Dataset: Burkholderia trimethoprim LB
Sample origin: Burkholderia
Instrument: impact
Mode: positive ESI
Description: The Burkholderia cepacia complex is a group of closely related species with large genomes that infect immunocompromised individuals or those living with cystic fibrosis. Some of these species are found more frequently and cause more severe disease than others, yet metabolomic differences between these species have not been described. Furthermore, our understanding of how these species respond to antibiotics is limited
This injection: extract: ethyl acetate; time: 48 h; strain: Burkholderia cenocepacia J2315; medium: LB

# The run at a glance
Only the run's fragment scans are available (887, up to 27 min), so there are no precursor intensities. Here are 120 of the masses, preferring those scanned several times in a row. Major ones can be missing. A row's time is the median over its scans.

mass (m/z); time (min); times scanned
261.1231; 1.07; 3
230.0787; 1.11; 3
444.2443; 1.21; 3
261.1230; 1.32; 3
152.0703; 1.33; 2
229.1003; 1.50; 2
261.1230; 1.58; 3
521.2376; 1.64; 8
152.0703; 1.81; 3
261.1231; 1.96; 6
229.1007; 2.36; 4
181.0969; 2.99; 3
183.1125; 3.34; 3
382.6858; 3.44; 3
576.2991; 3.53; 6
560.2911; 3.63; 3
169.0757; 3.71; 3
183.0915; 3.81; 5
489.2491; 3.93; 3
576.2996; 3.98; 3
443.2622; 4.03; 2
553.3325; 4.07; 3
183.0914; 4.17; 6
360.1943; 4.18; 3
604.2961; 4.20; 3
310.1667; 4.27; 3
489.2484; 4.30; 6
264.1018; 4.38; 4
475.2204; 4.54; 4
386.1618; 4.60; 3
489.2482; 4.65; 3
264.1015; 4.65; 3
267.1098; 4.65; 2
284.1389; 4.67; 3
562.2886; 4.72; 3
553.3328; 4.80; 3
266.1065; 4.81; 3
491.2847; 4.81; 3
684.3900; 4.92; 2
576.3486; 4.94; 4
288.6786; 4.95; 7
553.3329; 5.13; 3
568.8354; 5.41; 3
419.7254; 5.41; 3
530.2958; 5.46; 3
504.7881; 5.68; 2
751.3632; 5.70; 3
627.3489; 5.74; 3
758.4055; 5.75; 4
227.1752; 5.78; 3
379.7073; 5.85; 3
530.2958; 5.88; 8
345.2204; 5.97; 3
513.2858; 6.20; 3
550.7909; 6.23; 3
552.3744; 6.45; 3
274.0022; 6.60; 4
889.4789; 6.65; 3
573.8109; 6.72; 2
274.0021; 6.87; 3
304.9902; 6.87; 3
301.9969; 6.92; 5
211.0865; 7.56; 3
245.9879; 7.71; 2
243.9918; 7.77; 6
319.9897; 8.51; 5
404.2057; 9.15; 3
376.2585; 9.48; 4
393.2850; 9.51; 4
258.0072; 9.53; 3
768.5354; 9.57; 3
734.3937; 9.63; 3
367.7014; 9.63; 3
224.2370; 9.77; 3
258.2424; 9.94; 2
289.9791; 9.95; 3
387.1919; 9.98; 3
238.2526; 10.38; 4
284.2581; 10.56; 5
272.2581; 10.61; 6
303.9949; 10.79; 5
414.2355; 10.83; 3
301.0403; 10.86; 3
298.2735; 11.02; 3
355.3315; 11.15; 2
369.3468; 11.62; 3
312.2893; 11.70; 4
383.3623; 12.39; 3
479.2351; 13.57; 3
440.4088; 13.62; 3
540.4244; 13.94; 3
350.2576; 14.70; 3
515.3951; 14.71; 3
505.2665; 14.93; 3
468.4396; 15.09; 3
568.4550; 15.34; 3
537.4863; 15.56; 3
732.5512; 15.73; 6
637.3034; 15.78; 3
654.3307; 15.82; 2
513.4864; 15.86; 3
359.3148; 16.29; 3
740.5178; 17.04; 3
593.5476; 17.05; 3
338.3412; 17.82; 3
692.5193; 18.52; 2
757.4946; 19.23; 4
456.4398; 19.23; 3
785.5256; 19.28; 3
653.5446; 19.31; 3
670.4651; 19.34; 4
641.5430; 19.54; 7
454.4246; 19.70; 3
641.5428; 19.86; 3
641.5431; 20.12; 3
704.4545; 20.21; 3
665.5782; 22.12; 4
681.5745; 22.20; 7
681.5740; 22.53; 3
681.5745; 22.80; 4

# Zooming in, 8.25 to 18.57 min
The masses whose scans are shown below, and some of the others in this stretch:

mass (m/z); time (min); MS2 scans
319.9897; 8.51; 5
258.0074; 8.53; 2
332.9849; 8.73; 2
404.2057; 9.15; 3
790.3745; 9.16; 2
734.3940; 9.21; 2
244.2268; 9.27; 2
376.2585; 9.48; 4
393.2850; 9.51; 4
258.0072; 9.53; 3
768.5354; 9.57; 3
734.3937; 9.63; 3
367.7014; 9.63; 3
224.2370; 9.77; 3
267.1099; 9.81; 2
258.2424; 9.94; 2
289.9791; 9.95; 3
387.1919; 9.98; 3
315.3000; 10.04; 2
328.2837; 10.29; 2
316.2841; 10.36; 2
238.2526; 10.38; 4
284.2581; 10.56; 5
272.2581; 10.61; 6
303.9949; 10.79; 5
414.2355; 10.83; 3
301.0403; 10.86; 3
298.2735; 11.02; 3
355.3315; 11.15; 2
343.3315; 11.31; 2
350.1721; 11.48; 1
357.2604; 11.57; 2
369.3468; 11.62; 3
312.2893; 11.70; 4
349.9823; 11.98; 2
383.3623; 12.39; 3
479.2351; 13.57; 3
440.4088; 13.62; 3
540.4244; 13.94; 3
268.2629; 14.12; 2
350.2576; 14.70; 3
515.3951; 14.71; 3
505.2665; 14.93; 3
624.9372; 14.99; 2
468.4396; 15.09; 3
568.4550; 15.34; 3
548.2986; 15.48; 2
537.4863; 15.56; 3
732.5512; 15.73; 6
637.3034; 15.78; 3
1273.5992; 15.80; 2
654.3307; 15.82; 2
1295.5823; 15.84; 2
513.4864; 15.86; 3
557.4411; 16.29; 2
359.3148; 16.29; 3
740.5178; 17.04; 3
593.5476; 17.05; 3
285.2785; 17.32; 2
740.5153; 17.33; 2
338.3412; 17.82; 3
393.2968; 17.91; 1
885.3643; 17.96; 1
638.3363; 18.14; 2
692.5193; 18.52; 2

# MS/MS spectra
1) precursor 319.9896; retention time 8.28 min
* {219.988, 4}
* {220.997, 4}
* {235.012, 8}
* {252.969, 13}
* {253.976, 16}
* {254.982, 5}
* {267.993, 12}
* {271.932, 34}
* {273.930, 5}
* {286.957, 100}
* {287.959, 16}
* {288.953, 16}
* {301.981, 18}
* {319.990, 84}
Likely inorganic or metal-containing ion.

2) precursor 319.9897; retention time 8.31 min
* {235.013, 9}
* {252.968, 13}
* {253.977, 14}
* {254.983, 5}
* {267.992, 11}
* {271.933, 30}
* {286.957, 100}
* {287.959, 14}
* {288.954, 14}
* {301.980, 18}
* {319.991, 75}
Likely inorganic or metal-containing ion.

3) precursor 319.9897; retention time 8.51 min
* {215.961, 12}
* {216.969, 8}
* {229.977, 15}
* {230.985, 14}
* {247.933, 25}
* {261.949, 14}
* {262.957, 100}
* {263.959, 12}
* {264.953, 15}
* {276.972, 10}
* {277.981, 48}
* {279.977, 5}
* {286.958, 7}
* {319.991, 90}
Likely inorganic or metal-containing ion.

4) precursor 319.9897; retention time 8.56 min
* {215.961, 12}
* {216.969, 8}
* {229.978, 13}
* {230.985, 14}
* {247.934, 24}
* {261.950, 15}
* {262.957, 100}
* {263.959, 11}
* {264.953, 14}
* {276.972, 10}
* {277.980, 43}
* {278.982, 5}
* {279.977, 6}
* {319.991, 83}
Likely inorganic or metal-containing ion.

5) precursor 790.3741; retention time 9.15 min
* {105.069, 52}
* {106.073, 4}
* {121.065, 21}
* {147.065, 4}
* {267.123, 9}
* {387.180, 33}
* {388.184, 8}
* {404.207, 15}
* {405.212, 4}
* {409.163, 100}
By mass alone: 121.065 C8H9O+, 105.069 C8H9+.

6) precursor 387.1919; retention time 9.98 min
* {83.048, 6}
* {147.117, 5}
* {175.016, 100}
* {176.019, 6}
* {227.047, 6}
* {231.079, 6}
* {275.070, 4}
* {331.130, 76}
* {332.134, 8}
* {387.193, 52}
Best ion formula, uncertain: C19H32O6P+.
Candidates for C19H31O6P [M+H]+, with the chance of each:
CC(C)(C)c1ccc(OP2(=O)OCC(CO)(CO)CO2)c(C(C)(C)C)c1 (in silico), p=0.18
other, p=0.82
Peaks:
83.048 C5H7O+
147.117 C11H15+
175.016 C6H8O4P+
227.047 C10H12O4P+
331.130 C15H24O6P+ (loss of C4H8)
387.193 C19H32O6P+ (precursor)

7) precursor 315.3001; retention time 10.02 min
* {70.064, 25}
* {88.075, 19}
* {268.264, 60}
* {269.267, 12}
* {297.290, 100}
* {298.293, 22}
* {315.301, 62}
Likely formula C18H38N2O2 ([M+H]+, ion C18H39N2O2+).

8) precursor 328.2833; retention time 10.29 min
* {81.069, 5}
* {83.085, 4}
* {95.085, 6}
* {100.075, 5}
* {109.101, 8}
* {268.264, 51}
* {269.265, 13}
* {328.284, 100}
Composition C19H38NO3+; not identified further.

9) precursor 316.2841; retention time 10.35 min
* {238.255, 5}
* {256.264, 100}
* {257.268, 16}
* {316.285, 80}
Composition C18H38NO3+; not identified further.

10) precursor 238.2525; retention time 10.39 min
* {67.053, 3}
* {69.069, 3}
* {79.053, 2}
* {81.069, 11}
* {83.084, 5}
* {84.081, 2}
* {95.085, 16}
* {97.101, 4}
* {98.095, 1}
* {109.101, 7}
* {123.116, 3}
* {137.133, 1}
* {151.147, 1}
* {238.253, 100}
Likely formula C16H31N ([M+H]+, ion C16H32N+). This scan alone may not settle the call.
Candidates for C16H31N [M+H]+, with the chance of each:
CCCCC1CCC2C(CCC)CCCC2N1 (in silico), p=0.05
hexadeca-7,10-dien-1-amine, CCCCCC=CCC=CCCCCCCN, p=0.04
N,N,2,2,5,9-hexamethyldeca-4,8-dien-1-amine, CC(C)=CCCC(C)=CCC(C)(C)CN(C)C, p=0.03
other, p=0.88
Peaks:
81.069 C6H9+
84.081 C5H10N+
95.085 C7H11+
97.101 C7H13+
98.095 C6H12N+
109.101 C8H13+
123.116 C9H15+
137.133 C10H17+
151.147 C11H19+ (loss of C5H13N)
238.253 C16H32N+ (precursor)

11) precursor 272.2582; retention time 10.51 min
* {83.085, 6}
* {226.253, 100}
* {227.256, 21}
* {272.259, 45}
[M+H]+ of C16H33NO2; a weak lead is 2-aminohexadecanoic acid, CCCCCCCCCCCCCCC(N)C(=O)O or something close to it.
Peaks:
83.085 C6H11+
226.253 C15H32N+ (loss of CH2O2)
272.259 C16H34NO2+ (precursor)

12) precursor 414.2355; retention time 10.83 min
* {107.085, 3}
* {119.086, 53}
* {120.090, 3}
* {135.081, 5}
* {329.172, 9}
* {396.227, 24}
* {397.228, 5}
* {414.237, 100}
By mass alone: 135.081 C9H11O+, 119.086 C9H11+.

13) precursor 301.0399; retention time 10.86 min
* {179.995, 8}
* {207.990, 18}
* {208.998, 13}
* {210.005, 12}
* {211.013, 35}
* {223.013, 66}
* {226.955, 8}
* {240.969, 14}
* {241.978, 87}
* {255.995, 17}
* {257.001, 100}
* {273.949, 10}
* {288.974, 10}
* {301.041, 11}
Probably not a sample metabolite as such: iron adduct ion, FeC8H21O6S+.

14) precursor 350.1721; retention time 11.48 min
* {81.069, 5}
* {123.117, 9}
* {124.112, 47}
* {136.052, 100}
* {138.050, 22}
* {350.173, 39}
By mass alone: 124.112 C8H14N+, 123.117 C9H15+, 81.069 C6H9+. Candidate ion formulas, none certain: C15H29NO6P+, score 0.09.

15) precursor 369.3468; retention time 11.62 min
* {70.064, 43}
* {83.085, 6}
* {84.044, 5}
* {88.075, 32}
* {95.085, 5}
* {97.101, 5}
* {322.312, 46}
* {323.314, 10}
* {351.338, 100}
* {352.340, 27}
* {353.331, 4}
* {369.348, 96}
Likely formula C22H44N2O2 ([M+H]+, ion C22H45N2O2+).

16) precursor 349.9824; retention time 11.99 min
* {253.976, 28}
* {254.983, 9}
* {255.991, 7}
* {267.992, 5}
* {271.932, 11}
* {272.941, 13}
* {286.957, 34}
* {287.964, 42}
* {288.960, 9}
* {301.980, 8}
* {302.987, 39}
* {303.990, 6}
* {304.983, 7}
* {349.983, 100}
Likely inorganic or metal-containing ion.

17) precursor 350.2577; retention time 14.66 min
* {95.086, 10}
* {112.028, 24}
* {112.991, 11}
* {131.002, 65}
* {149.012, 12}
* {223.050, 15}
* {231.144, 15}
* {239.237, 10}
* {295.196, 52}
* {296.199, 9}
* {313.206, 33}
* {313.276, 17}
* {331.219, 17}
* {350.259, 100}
By mass alone: 95.086 C7H11+.

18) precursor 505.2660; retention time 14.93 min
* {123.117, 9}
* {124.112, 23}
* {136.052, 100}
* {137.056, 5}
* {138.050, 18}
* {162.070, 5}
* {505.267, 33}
By mass alone: 124.112 C8H14N+, 123.117 C9H15+.

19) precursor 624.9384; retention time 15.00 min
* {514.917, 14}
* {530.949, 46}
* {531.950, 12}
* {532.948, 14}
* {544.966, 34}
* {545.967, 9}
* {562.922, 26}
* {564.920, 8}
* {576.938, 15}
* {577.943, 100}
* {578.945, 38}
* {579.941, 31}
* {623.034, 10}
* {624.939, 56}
Likely inorganic or metal-containing ion.

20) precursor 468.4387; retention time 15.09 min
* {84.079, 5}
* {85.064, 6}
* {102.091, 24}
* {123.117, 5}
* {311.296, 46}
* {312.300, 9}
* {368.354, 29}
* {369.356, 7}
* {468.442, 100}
Composition C29H58NO3+; not identified further.

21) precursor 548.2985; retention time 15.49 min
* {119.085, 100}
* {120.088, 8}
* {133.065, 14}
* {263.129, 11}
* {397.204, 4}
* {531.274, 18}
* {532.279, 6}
By mass alone: 119.085 C9H11+.

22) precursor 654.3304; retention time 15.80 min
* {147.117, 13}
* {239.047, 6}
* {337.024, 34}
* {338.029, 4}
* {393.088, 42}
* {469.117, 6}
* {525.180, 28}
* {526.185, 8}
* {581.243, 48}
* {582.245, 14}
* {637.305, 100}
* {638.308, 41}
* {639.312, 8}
Best ion formula, uncertain: C33H54NO8P2+. This scan alone may not settle the call.
Peaks:
147.117 C11H15+
239.047 C11H12O4P+
393.088 C18H21NO5P2+•
469.117 C21H27O8P2+
525.180 C25H35O8P2+
581.243 C29H43O8P2+ (loss of C4H11N)
637.305 C33H51O8P2+ (loss of NH3)

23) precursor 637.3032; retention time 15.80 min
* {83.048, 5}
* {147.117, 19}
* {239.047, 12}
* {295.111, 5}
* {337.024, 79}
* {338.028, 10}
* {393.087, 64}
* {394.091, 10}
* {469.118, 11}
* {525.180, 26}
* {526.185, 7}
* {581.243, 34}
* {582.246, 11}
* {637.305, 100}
Best ion formula, uncertain: C33H51O8P2+.
Candidates for C33H50O8P2 [M+H]+, with the chance of each:
CC(C)(C)c1ccc(OP2(=O)OCC3(CO2)COP(=O)(Oc2ccc(C(C)(C)C)cc2C(C)(C)C)OC3)c(C(C)(C)C)c1, p=0.47
other, p=0.53
Peaks:
83.048 C5H7O+
147.117 C11H15+
239.047 C11H12O4P+
295.111 C22H15O+
337.024 C11H15O8P2+
393.087 C15H23O8P2+
469.118 C21H27O8P2+
525.180 C25H35O8P2+
581.243 C29H43O8P2+ (loss of C4H8)
637.305 C33H51O8P2+ (precursor)

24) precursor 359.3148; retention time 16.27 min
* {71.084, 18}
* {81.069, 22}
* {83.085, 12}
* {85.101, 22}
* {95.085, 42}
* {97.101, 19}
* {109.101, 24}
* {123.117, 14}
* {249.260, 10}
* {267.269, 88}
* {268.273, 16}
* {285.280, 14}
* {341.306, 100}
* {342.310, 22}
Probably MG 18:0, C21H42O4, as [M+H]+.

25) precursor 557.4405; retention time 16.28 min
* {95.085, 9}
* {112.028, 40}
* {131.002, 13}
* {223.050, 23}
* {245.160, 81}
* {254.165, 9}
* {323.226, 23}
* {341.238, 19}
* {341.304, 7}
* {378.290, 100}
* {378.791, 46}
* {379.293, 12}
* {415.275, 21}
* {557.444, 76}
By mass alone: 95.085 C7H11+.

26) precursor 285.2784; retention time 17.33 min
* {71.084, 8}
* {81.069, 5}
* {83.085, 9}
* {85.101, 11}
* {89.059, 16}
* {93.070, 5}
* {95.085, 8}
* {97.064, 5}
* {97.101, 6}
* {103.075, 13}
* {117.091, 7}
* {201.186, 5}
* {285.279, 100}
[M+H]+ of C18H36O2; a weak lead is stearic acid, CCCCCCCCCCCCCCCCCC(=O)O or something close to it.
Peaks:
81.069 C6H9+
83.085 C6H11+
85.101 C6H13+
93.070 C7H9+
95.085 C7H11+
97.064 C6H9O+
97.101 C7H13+
103.075 C5H11O2+
117.091 C6H13O2+
285.279 C18H37O2+ (precursor)

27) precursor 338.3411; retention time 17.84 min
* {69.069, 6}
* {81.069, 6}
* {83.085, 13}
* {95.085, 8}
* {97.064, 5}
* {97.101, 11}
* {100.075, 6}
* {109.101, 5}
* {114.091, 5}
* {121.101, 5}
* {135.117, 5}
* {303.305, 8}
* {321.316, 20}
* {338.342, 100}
A weak lead: FA 22:1 amide, C22H43NO, [M+H]+.
Peaks:
81.069 C6H9+
83.085 C6H11+
95.085 C7H11+
97.064 C6H9O+
97.101 C7H13+
100.075 C5H10NO+
109.101 C8H13+
114.091 C6H12NO+
121.101 C9H13+
135.117 C10H15+
303.305 C22H39+ (loss of H2O + NH3)
321.316 C22H41O+ (loss of NH3)
338.342 C22H44NO+ (precursor)

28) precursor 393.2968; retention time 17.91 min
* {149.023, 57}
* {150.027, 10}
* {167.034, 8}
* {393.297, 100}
Likely formula C22H42O4 ([M+Na]+, ion C22H42NaO4+).

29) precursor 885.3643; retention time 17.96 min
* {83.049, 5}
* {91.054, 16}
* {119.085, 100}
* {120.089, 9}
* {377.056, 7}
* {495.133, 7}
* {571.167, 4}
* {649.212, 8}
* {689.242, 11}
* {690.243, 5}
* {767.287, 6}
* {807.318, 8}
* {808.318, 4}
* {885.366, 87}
By mass alone: 119.085 C9H11+, 91.054 C7H7+.

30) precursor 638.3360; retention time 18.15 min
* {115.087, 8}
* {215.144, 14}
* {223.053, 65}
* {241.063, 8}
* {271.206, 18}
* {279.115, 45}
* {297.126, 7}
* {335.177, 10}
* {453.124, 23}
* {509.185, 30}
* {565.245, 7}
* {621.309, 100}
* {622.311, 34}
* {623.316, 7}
Best ion formula, uncertain: C33H54NO7P2+.
Peaks:
215.144 C15H19O+
223.053 C11H12O3P+
241.063 C11H14O4P+
271.206 C19H27O+
297.126 C22H17O+
335.177 C19H28O3P+
509.185 C25H35O7P2+
621.309 C33H51O7P2+ (loss of NH3)

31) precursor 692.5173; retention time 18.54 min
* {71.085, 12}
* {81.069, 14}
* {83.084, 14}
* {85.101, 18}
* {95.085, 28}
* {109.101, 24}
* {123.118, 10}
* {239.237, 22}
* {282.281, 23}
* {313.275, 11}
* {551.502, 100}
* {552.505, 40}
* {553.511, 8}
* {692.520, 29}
By mass alone: 109.101 C8H13+, 95.085 C7H11+, 85.101 C6H13+, 81.069 C6H9+, 71.085 C5H11+.

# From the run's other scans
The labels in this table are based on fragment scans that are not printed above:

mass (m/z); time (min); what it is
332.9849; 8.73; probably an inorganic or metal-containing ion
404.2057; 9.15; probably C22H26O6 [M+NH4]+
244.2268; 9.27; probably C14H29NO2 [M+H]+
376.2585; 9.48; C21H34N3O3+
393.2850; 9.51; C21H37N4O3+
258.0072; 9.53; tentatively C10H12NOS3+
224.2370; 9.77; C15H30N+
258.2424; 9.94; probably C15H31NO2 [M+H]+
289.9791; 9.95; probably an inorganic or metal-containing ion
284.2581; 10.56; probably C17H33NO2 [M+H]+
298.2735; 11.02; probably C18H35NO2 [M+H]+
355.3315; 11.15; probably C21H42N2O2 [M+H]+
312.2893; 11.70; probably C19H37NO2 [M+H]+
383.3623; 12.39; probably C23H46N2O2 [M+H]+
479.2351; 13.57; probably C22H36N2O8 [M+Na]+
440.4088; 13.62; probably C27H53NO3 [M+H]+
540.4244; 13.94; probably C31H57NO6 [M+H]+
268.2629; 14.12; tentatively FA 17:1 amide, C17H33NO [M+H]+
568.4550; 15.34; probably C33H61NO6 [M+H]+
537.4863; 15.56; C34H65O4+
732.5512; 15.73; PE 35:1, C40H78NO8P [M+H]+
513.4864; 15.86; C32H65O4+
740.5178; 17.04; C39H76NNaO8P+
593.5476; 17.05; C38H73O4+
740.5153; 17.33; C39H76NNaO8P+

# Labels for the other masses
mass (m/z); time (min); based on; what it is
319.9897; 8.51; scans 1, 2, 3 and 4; probably an inorganic or metal-containing ion
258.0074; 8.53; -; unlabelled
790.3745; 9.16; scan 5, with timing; probably [2M+NH4]+ of the molecule that gives 404.2057 (C22H26O6)
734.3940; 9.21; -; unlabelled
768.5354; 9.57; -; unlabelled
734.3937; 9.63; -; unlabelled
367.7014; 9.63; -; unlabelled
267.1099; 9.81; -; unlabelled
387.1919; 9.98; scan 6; tentatively C19H32O6P+
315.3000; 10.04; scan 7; probably C18H38N2O2 [M+H]+
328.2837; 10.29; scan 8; probably C19H38NO3+
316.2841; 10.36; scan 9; probably C18H38NO3+
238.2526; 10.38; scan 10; probably C16H31N [M+H]+
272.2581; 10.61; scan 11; tentatively 2-aminohexadecanoic acid or an isomer, C16H33NO2 [M+H]+
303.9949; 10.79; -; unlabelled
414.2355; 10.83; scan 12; unlabelled
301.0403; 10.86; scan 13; probably an iron adduct ion
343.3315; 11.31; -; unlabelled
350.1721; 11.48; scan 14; unlabelled
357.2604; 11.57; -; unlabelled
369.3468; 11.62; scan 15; probably C22H44N2O2 [M+H]+
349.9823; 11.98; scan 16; probably an inorganic or metal-containing ion
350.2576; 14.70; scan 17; unlabelled
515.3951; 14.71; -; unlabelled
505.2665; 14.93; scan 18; unlabelled
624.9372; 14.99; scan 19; probably an inorganic or metal-containing ion
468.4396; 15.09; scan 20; probably C29H58NO3+
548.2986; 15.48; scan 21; unlabelled
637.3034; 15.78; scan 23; tentatively C33H51O8P2+
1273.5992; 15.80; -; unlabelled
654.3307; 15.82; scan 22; tentatively C33H54NO8P2+
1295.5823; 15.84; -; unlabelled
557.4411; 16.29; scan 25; unlabelled
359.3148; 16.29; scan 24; likely MG 18:0, C21H42O4 [M+H]+
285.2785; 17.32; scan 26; tentatively stearic acid or an isomer, C18H36O2 [M+H]+
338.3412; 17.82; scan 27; tentatively FA 22:1 amide, C22H43NO [M+H]+, usually a lab contaminant
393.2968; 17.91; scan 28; probably C22H42O4 [M+Na]+
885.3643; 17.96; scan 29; unlabelled
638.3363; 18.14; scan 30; tentatively C33H54NO7P2+
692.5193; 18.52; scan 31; unlabelled

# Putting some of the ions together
- At 9.15 min, 2 masses probably come from one molecule, C22H26O6: 404.2057 [M+NH4]+ and 790.3745 [2M+NH4]+.